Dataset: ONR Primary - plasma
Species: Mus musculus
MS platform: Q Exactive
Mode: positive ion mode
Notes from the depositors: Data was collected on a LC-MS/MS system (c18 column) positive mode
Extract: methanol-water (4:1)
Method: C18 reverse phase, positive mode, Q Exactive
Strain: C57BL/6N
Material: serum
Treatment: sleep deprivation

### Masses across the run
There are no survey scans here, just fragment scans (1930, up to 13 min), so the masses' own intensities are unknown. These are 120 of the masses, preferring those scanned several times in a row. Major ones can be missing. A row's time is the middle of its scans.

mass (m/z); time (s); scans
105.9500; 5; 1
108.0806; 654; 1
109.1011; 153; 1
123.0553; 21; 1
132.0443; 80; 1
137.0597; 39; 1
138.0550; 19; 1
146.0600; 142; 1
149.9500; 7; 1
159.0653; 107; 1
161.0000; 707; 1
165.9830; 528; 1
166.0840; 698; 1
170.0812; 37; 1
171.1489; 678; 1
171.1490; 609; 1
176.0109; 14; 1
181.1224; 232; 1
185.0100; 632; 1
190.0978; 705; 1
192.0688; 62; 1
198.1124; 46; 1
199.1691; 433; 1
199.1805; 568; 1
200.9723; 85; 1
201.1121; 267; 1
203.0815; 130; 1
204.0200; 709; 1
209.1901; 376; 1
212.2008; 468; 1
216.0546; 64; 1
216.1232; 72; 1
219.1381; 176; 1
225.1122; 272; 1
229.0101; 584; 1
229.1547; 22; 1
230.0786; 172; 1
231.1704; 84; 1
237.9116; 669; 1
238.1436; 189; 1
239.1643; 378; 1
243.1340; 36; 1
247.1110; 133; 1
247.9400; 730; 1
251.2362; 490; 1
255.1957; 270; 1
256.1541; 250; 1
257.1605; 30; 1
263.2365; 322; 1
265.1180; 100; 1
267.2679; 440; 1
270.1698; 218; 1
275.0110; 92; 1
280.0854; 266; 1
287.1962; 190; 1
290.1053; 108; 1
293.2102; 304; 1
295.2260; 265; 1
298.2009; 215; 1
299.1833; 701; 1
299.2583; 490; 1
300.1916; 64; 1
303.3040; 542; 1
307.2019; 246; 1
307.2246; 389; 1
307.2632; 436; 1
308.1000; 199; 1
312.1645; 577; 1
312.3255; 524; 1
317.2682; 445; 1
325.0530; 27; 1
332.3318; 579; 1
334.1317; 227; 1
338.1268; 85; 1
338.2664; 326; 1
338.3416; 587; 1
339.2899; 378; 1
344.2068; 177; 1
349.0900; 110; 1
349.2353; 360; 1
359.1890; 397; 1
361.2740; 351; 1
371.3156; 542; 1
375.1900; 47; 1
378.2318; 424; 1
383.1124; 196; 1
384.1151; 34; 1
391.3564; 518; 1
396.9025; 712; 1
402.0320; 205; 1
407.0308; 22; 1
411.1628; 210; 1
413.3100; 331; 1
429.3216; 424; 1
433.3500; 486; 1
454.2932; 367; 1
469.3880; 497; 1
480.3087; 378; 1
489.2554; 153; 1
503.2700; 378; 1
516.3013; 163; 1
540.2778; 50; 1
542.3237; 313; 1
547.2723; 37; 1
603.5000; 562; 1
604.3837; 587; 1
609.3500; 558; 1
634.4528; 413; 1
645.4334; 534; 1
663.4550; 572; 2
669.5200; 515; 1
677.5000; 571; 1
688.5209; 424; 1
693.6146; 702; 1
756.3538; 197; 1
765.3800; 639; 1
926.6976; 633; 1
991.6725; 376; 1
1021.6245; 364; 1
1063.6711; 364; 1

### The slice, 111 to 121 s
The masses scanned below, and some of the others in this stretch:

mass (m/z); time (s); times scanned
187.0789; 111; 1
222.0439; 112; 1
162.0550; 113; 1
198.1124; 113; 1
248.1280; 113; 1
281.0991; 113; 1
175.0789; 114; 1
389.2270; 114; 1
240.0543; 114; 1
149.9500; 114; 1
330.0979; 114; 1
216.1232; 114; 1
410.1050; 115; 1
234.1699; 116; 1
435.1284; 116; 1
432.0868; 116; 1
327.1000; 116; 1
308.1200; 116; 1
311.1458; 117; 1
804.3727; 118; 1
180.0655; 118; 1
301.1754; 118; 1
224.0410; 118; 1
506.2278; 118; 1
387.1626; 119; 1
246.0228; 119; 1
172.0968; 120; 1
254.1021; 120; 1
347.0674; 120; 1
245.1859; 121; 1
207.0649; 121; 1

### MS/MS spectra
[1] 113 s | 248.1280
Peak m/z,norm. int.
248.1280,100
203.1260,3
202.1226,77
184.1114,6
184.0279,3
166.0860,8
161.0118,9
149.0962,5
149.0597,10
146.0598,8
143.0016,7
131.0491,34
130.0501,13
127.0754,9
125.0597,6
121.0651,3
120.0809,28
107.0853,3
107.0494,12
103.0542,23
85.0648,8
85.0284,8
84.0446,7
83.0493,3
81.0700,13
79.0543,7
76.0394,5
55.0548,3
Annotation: The ion is C14H18NO3+. (p = 0.99).
Assigned peaks: 55.0548 C4H7+ | 76.0394 C2H6NO2+ | 79.0543 C6H7+ | 81.0700 C6H9+ | 83.0493 C5H7O+ | 84.0446 C4H6NO+ | 85.0284 C4H5O2+ | 85.0648 C5H9O+ | 103.0542 C8H7+ | 107.0494 C7H7O+ | 107.0853 C8H11+ | 120.0809 C8H10N+ | 121.0651 C8H9O+ | 125.0597 C7H9O2+ | 127.0754 C7H11O2+ | 130.0501 C5H8NO3+ | 131.0491 C9H7O+ | 146.0598 C9H8NO+ | 149.0597 C9H9O2+ | 149.0962 C10H13O+ | 166.0860 C9H12NO2+ | 184.1114 C13H14N+ | 202.1226 C13H16NO+ | 248.1280 precursor

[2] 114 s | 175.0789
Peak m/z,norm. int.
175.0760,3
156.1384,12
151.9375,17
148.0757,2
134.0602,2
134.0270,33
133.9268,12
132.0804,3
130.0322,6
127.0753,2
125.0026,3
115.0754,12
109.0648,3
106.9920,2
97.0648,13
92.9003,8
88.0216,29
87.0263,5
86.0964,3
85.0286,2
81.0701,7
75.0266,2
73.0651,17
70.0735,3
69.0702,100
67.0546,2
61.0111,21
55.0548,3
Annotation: Best ion formula, uncertain: C8H15O2S+. This spectrum alone may not be enough to confirm it. (p = 0.78).
Assigned peaks: 61.0111 C2H5S+ | 69.0702 C5H9+ | 73.0651 C4H9O+ | 81.0701 C6H9+ | 87.0263 C4H7S+ | 97.0648 C6H9O+ | 115.0754 C6H11O2+

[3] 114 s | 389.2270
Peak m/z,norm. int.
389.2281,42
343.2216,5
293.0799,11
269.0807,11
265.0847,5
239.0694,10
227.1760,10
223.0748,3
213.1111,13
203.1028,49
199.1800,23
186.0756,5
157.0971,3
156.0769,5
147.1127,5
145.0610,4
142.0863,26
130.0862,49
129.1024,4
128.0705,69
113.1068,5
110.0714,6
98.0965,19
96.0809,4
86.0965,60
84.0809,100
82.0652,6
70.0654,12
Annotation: C18H33N2O7+; most likely C18H32N2O7 as [M+H]+. No structure assigned. (p = 0.92). Likely class: Carboxylic acids and derivatives.
Assigned peaks: 70.0654 C4H8N+ | 82.0652 C5H8N+ | 84.0809 C5H10N+ | 86.0965 C5H12N+ | 98.0965 C6H12N+ | 113.1068 C6H13N2+ | 128.0705 C6H10NO2+ | 129.1024 C6H13N2O+ | 130.0862 C6H12NO2+ | 142.0863 C7H12NO2+ | 145.0610 C5H9N2O3+ | 147.1127 C6H15N2O2+ | 186.0756 C8H12NO4+ | 199.1800 C11H23N2O+ | 203.1028 C8H15N2O4+ | 227.1760 C12H23N2O2+ | 343.2216 C17H31N2O5+ | 389.2281 precursor

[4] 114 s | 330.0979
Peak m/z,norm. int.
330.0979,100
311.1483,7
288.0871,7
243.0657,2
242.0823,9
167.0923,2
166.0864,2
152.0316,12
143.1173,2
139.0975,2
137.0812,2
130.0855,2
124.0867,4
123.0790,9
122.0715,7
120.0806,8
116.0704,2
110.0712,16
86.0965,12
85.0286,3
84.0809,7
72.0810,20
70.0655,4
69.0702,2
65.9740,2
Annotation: Precursor loses C2H2O to 288.0871. Fragments with one fitting formula: 139.0975 C6H11N4+, 124.0867 C6H10N3+, 122.0715 C6H8N3+, 120.0806 C8H10N+, 116.0704 C5H10NO2+, 110.0712 C5H8N3+, 86.0965 C5H12N+, 85.0286 C4H5O2+, 84.0809 C5H10N+, 72.0810 C4H10N+, 70.0655 C4H8N+, 69.0702 C5H9+.

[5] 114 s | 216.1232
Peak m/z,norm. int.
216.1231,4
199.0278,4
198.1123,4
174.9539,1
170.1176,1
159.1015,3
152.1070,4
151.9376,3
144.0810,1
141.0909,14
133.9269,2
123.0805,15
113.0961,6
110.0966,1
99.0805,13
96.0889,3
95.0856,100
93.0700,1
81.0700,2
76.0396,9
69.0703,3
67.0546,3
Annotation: The ion is C10H18NO4+. (p = 1.00). Likely class: Carboxylic acids and derivatives.
Assigned peaks: 76.0396 C2H6NO2+ | 95.0856 C7H11+ | 99.0805 C6H11O+ | 113.0961 C7H13O+ | 123.0805 C8H11O+ | 141.0909 C8H13O2+ | 198.1123 C10H16NO3+ | 216.1231 precursor

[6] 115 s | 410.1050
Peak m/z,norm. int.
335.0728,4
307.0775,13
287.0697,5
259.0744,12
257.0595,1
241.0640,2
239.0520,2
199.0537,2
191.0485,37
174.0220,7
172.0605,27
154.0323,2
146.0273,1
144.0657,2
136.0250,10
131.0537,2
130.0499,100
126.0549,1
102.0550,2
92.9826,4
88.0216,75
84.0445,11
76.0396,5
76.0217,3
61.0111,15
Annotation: C14H24N3O7S2+; most likely C14H23N3O7S2 as [M+H]+. No structure assigned. (p = 0.99). Likely class: Carboxylic acids and derivatives.
Assigned peaks: 61.0111 C2H5S+ | 76.0396 C2H6NO2+ | 84.0445 C4H6NO+ | 88.0216 C3H6NS+ | 130.0499 C5H8NO3+ | 172.0605 C7H10NO4+ | 174.0220 C6H8NO3S+ | 259.0744 C10H15N2O4S+ | 287.0697 C11H15N2O5S+ | 307.0775 C11H19N2O4S2+
Ranked candidates for C14H23N3O7S2 [M+H]+: CSCSCC(NC(=O)CCC(NC(C)=O)C(=O)O)C(=O)NCC(=O)O (in silico) 0.21 | CSCSCC(NC(=O)C(CCC(=O)O)NC(C)=O)C(=O)NCC(=O)O 0.08 | not listed 0.71

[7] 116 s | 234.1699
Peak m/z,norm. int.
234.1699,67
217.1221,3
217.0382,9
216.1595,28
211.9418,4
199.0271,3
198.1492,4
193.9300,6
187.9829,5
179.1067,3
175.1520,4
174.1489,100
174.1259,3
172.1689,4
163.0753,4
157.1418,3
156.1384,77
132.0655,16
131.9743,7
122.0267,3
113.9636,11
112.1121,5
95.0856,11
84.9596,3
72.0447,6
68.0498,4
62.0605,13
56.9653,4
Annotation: The ion is C11H24NO4+. (p = 1.00).
Assigned peaks: 62.0605 C2H8NO+ | 68.0498 C4H6N+ | 72.0447 C3H6NO+ | 95.0856 C7H11+ | 112.1121 C7H14N+ | 132.0655 C5H10NO3+ | 156.1384 C9H18NO+ | 172.1689 C10H22NO+ | 174.1489 C9H20NO2+ | 216.1595 C11H22NO3+ | 234.1699 precursor

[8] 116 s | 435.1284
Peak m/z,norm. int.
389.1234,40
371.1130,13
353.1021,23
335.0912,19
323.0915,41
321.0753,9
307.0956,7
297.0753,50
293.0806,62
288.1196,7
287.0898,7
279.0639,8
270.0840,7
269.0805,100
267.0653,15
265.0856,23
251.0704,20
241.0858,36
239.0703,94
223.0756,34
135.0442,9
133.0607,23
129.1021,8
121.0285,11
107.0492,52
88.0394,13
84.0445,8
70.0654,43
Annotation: Precursor loses CH2O2 to 389.1234, CH2O2 + H2O to 371.1130. Fragments with one fitting formula: 107.0492 C7H7O+, 88.0394 C3H6NO2+, 84.0445 C4H6NO+, 70.0654 C4H8N+.

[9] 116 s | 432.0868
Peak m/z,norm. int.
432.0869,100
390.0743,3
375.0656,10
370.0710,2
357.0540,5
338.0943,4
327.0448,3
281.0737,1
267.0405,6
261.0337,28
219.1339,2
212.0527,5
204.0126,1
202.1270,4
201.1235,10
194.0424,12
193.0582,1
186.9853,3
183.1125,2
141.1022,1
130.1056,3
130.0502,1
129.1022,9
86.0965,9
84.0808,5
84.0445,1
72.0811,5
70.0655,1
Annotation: Appears at about the same time as scan 6, and the two masses fit one molecule, C14H23N3O7S2, as [M+H]+ there and [M+Na]+ here. That would make the ion C14H23N3NaO7S2+.
Assigned peaks: 70.0655 C4H8N+ | 72.0811 C4H10N+ | 84.0445 C4H6NO+ | 84.0808 C5H10N+ | 86.0965 C5H12N+ | 129.1022 C6H13N2O+ | 130.0502 C5H8NO3+ | 141.1022 C7H13N2O+ | 183.1125 C9H15N2O2+ | 193.0582 C7H10N2NaO3+ | 201.1235 C9H17N2O3+ | 204.0126 C5H11NNaO2S2+ | 219.1339 C9H19N2O4+ | 267.0405 C9H12N2NaO4S+ | 327.0448 C11H16N2NaO4S2+ | 357.0540 C12H18N2NaO5S2+ | 375.0656 C12H20N2NaO6S2+ | 432.0869 precursor

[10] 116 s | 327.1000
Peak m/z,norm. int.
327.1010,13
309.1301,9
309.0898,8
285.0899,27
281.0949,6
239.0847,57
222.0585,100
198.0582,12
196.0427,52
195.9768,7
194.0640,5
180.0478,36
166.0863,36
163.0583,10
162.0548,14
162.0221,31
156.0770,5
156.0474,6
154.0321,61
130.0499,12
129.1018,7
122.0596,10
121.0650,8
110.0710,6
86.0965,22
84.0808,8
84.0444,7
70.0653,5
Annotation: C14H19N2O5S+; most likely C14H18N2O5S as [M+H]+. No structure assigned. (p = 0.86). Likely class: Carboxylic acids and derivatives.
Assigned peaks: 70.0653 C4H8N+ | 84.0444 C4H6NO+ | 84.0808 C5H10N+ | 86.0965 C5H12N+ | 121.0650 C8H9O+ | 122.0596 C7H8NO+ | 129.1018 C6H13N2O+ | 130.0499 C5H8NO3+ | 154.0321 C7H8NOS+ | 156.0474 C7H10NOS+ | 162.0221 C5H8NO3S+ | 162.0548 C9H8NO2+ | 163.0583 C10H11S+ | 166.0863 C9H12NO2+ | 180.0478 C9H10NOS+ | 194.0640 C10H12NOS+ | 196.0427 C9H10NO2S+ | 198.0582 C9H12NO2S+ | 222.0585 C11H12NO2S+ | 239.0847 C11H15N2O2S+ | 281.0949 C13H17N2O3S+ | 285.0899 C12H17N2O4S+ | 309.0898 C14H17N2O4S+ | 327.1010 precursor

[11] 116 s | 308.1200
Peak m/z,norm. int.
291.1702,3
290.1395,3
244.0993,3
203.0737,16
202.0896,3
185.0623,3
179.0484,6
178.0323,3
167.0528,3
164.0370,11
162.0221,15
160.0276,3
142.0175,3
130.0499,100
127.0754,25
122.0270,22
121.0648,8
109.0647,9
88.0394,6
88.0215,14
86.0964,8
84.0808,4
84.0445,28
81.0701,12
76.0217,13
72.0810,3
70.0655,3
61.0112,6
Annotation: Fragments with one fitting formula: 130.0499 C5H8NO3+, 127.0754 C7H11O2+, 121.0648 C8H9O+, 109.0647 C7H9O+, 88.0394 C3H6NO2+, 86.0964 C5H12N+, 84.0445 C4H6NO+, 81.0701 C6H9+.

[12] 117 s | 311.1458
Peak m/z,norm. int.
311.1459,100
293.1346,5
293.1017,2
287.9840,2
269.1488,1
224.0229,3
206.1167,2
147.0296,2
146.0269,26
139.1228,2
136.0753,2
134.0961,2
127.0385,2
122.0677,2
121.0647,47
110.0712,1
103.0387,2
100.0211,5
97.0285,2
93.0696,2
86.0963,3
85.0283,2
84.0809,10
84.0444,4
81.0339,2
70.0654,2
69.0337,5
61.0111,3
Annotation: Best ion formula, uncertain: C12H19N6O4+. This spectrum alone may not be enough to confirm it. (p = 0.69).
Assigned peaks: 69.0337 C4H5O+ | 70.0654 C4H8N+ | 84.0444 C4H6NO+ | 84.0809 C5H10N+ | 85.0283 C4H5O2+ | 86.0963 C5H12N+ | 97.0285 C5H5O2+ | 103.0387 C4H7O3+ | 121.0647 C8H9O+ | 127.0385 C6H7O3+ | 139.1228 C8H15N2+ | 293.1346 C12H17N6O3+ | 311.1459 precursor

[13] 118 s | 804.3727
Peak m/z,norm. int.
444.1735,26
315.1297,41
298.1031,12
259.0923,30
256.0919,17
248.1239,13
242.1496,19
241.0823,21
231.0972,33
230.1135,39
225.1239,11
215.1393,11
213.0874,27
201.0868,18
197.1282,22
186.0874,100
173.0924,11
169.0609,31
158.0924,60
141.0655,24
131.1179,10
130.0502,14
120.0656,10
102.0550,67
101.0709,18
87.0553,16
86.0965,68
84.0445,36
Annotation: Fragments with one fitting formula: 173.0924 C7H13N2O3+, 169.0609 C7H9N2O3+, 158.0924 C6H12N3O2+, 141.0655 C6H9N2O2+, 131.1179 C6H15N2O+, 130.0502 C5H8NO3+, 120.0656 C4H10NO3+, 102.0550 C4H8NO2+, 101.0709 C4H9N2O+, 87.0553 C3H7N2O+, 86.0965 C5H12N+, 84.0445 C4H6NO+.

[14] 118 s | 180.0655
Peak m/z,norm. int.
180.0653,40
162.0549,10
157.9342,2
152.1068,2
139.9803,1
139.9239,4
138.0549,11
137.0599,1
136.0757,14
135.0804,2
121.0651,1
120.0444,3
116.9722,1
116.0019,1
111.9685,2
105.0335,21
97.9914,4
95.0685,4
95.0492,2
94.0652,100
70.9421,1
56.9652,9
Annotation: Formula C9H9NO3, ion [M+H]+. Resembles 4-Acetamidobenzoic acid (CC(=O)Nc1ccc(C(=O)O)cc1) but not peak for peak; possibly an isomer. Belongs to Benzene and substituted derivatives.
Assigned peaks: 94.0652 C6H8N+ | 120.0444 C7H6NO+ | 136.0757 C8H10NO+ | 138.0549 C7H8NO2+ | 162.0549 C9H8NO2+ | 180.0653 precursor

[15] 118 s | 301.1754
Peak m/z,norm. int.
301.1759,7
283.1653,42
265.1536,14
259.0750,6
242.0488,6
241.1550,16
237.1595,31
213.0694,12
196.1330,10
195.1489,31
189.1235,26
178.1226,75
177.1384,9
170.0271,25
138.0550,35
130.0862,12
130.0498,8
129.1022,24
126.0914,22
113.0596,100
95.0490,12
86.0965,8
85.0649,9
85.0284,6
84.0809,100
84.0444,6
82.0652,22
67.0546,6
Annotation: C14H25N2O5+; most likely C14H24N2O5 as [M+H]+. No structure assigned. (p = 0.97).
Assigned peaks: 67.0546 C5H7+ | 82.0652 C5H8N+ | 84.0444 C4H6NO+ | 84.0809 C5H10N+ | 85.0284 C4H5O2+ | 85.0649 C5H9O+ | 86.0965 C5H12N+ | 95.0490 C6H7O+ | 113.0596 C6H9O2+ | 126.0914 C7H12NO+ | 129.1022 C6H13N2O+ | 130.0498 C5H8NO3+ | 130.0862 C6H12NO2+ | 138.0550 C7H8NO2+ | 177.1384 C11H17N2+ | 178.1226 C11H16NO+ | 189.1235 C8H17N2O3+ | 195.1489 C11H19N2O+ | 196.1330 C11H18NO2+ | 237.1595 C13H21N2O2+ | 241.1550 C12H21N2O3+ | 265.1536 C14H21N2O3+ | 283.1653 C14H23N2O4+ | 301.1759 precursor
Ranked candidates for C14H24N2O5 [M+H]+: CC(=O)CCCC(=O)NCCCCC(NC(C)=O)C(=O)O (in silico) 0.09 | CCC(=O)CCC(=O)NCCCCC(NC(C)=O)C(=O)O (in silico) 0.06 | not listed 0.85

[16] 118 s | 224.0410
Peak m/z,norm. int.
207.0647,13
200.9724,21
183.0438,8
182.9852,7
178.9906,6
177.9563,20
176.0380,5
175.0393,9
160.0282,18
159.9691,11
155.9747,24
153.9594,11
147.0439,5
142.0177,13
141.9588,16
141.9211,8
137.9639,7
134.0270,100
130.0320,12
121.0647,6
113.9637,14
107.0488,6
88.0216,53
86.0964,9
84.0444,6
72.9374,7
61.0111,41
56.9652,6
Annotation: C7H14NO3S2+; most likely C7H13NO3S2 as [M+H]+. No structure assigned. (p = 0.90). Likely class: Carboxylic acids and derivatives.
Assigned peaks: 61.0111 C2H5S+ | 84.0444 C4H6NO+ | 86.0964 C5H12N+ | 88.0216 C3H6NS+ | 107.0488 C7H7O+ | 113.9637 C3NO2S+ | 130.0320 C5H8NOS+ | 134.0270 C4H8NO2S+ | 176.0380 C6H10NO3S+
Ranked candidates for C7H13NO3S2 [M+H]+: 2-acetamido-3-(methylsulfanylmethylsulfanyl)propanoic acid, CSCSCC(NC(C)=O)C(=O)O 0.41 | 2-acetamido-4-(methyldisulfanyl)butanoic acid, CSSCCC(NC(C)=O)C(=O)O 0.04 | not listed 0.55

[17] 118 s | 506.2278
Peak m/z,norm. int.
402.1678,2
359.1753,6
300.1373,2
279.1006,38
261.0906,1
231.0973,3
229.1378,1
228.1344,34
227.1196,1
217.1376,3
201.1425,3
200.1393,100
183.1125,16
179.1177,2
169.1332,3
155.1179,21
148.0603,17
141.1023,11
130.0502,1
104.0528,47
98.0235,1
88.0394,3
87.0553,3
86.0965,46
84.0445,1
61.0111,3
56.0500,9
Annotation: C20H36N5O8S+; most likely C20H35N5O8S as [M+H]+. No structure assigned. (p = 0.99). Likely class: Polypeptides.
Assigned peaks: 56.0500 C3H6N+ | 86.0965 C5H12N+ | 104.0528 C4H10NS+ | 141.1023 C7H13N2O+ | 148.0603 C5H10NO4+ | 155.1179 C8H15N2O+ | 183.1125 C9H15N2O2+ | 200.1393 C9H18N3O2+ | 228.1344 C10H18N3O3+
Ranked candidates for C20H35N5O8S [M+H]+: CCC(C)C(NC(=O)C(N)CC(N)=O)C(=O)NC(CCSC)C(=O)NC(CCC(=O)O)C(=O)O (in silico) 0.11 | CSCCC(NC(=O)C(CC(C)C)NC(=O)C(N)CC(N)=O)C(=O)NC(CCC(=O)O)C(=O)O (in silico) 0.05 | not listed 0.84

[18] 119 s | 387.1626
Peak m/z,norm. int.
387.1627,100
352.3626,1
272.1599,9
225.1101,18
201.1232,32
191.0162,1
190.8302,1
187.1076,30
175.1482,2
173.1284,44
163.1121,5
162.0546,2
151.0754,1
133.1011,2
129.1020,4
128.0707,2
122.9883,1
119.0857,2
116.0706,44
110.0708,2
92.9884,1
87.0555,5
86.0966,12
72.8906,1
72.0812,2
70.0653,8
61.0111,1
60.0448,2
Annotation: Precursor loses C6H10O5 to 225.1101. Fragments with one fitting formula: 163.1121 C11H15O+, 119.0857 C9H11+, 116.0706 C5H10NO2+, 87.0555 C3H7N2O+, 86.0966 C5H12N+, 72.0812 C4H10N+, 70.0653 C4H8N+. Tentative formulas, best first: C14H23N6O7+, score 0.23.

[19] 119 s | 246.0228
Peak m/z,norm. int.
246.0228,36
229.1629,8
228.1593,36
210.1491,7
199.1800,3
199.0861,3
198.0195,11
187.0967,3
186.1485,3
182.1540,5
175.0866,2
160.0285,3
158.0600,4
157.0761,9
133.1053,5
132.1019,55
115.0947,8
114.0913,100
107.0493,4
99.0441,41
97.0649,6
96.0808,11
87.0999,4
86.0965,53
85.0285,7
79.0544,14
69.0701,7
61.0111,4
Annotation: Appears at about the same time as scan 16, and together they fit one molecule, C7H13NO3S2, as [M+H]+ there and [M+Na]+ here. That would make the ion C7H13NNaO3S2+.
Assigned peaks: 69.0701 C5H9+ | 79.0544 C6H7+ | 85.0285 C4H5O2+ | 86.0965 C5H12N+ | 96.0808 C6H10N+ | 97.0649 C6H9O+ | 99.0441 C5H7O2+ | 114.0913 C6H12NO+ | 198.0195 C6H9NNaO3S+ | 246.0228 precursor

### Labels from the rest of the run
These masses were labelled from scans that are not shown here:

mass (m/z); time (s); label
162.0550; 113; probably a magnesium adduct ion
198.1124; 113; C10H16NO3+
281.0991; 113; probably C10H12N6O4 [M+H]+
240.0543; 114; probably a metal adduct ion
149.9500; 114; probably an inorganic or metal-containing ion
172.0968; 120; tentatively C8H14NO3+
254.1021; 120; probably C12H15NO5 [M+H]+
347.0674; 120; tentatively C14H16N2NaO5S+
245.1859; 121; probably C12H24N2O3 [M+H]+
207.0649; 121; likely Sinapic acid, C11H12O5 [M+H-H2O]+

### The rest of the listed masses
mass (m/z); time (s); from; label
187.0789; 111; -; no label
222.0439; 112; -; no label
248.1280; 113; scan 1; C14H18NO3+
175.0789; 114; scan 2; tentatively C8H15O2S+
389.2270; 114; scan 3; probably C18H32N2O7 [M+H]+
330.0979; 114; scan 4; no label
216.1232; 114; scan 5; C10H18NO4+
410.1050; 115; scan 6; probably C14H23N3O7S2 [M+H]+
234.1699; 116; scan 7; C11H24NO4+
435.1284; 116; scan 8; no label
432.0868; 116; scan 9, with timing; probably [M+Na]+ of the molecule that gives 410.1050 (C14H23N3O7S2)
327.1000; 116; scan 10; probably C14H18N2O5S [M+H]+
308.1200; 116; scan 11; no label
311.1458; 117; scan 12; tentatively C12H19N6O4+
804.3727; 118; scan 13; no label
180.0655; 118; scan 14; tentatively 4-Acetamidobenzoic acid or an isomer, C9H9NO3 [M+H]+
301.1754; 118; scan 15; probably C14H24N2O5 [M+H]+
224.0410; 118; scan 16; probably C7H13NO3S2 [M+H]+
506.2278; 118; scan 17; probably C20H35N5O8S [M+H]+
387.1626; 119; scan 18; no label
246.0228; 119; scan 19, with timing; probably [M+Na]+ of the molecule that gives 224.0410 (C7H13NO3S2)

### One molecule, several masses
- At 115 s, 2 masses probably come from one molecule, C14H23N3O7S2: 410.1050 [M+H]+ and 432.0868 [M+Na]+.
- At 118 s, 2 masses probably come from one molecule, C7H13NO3S2: 224.0410 [M+H]+ and 246.0228 [M+Na]+.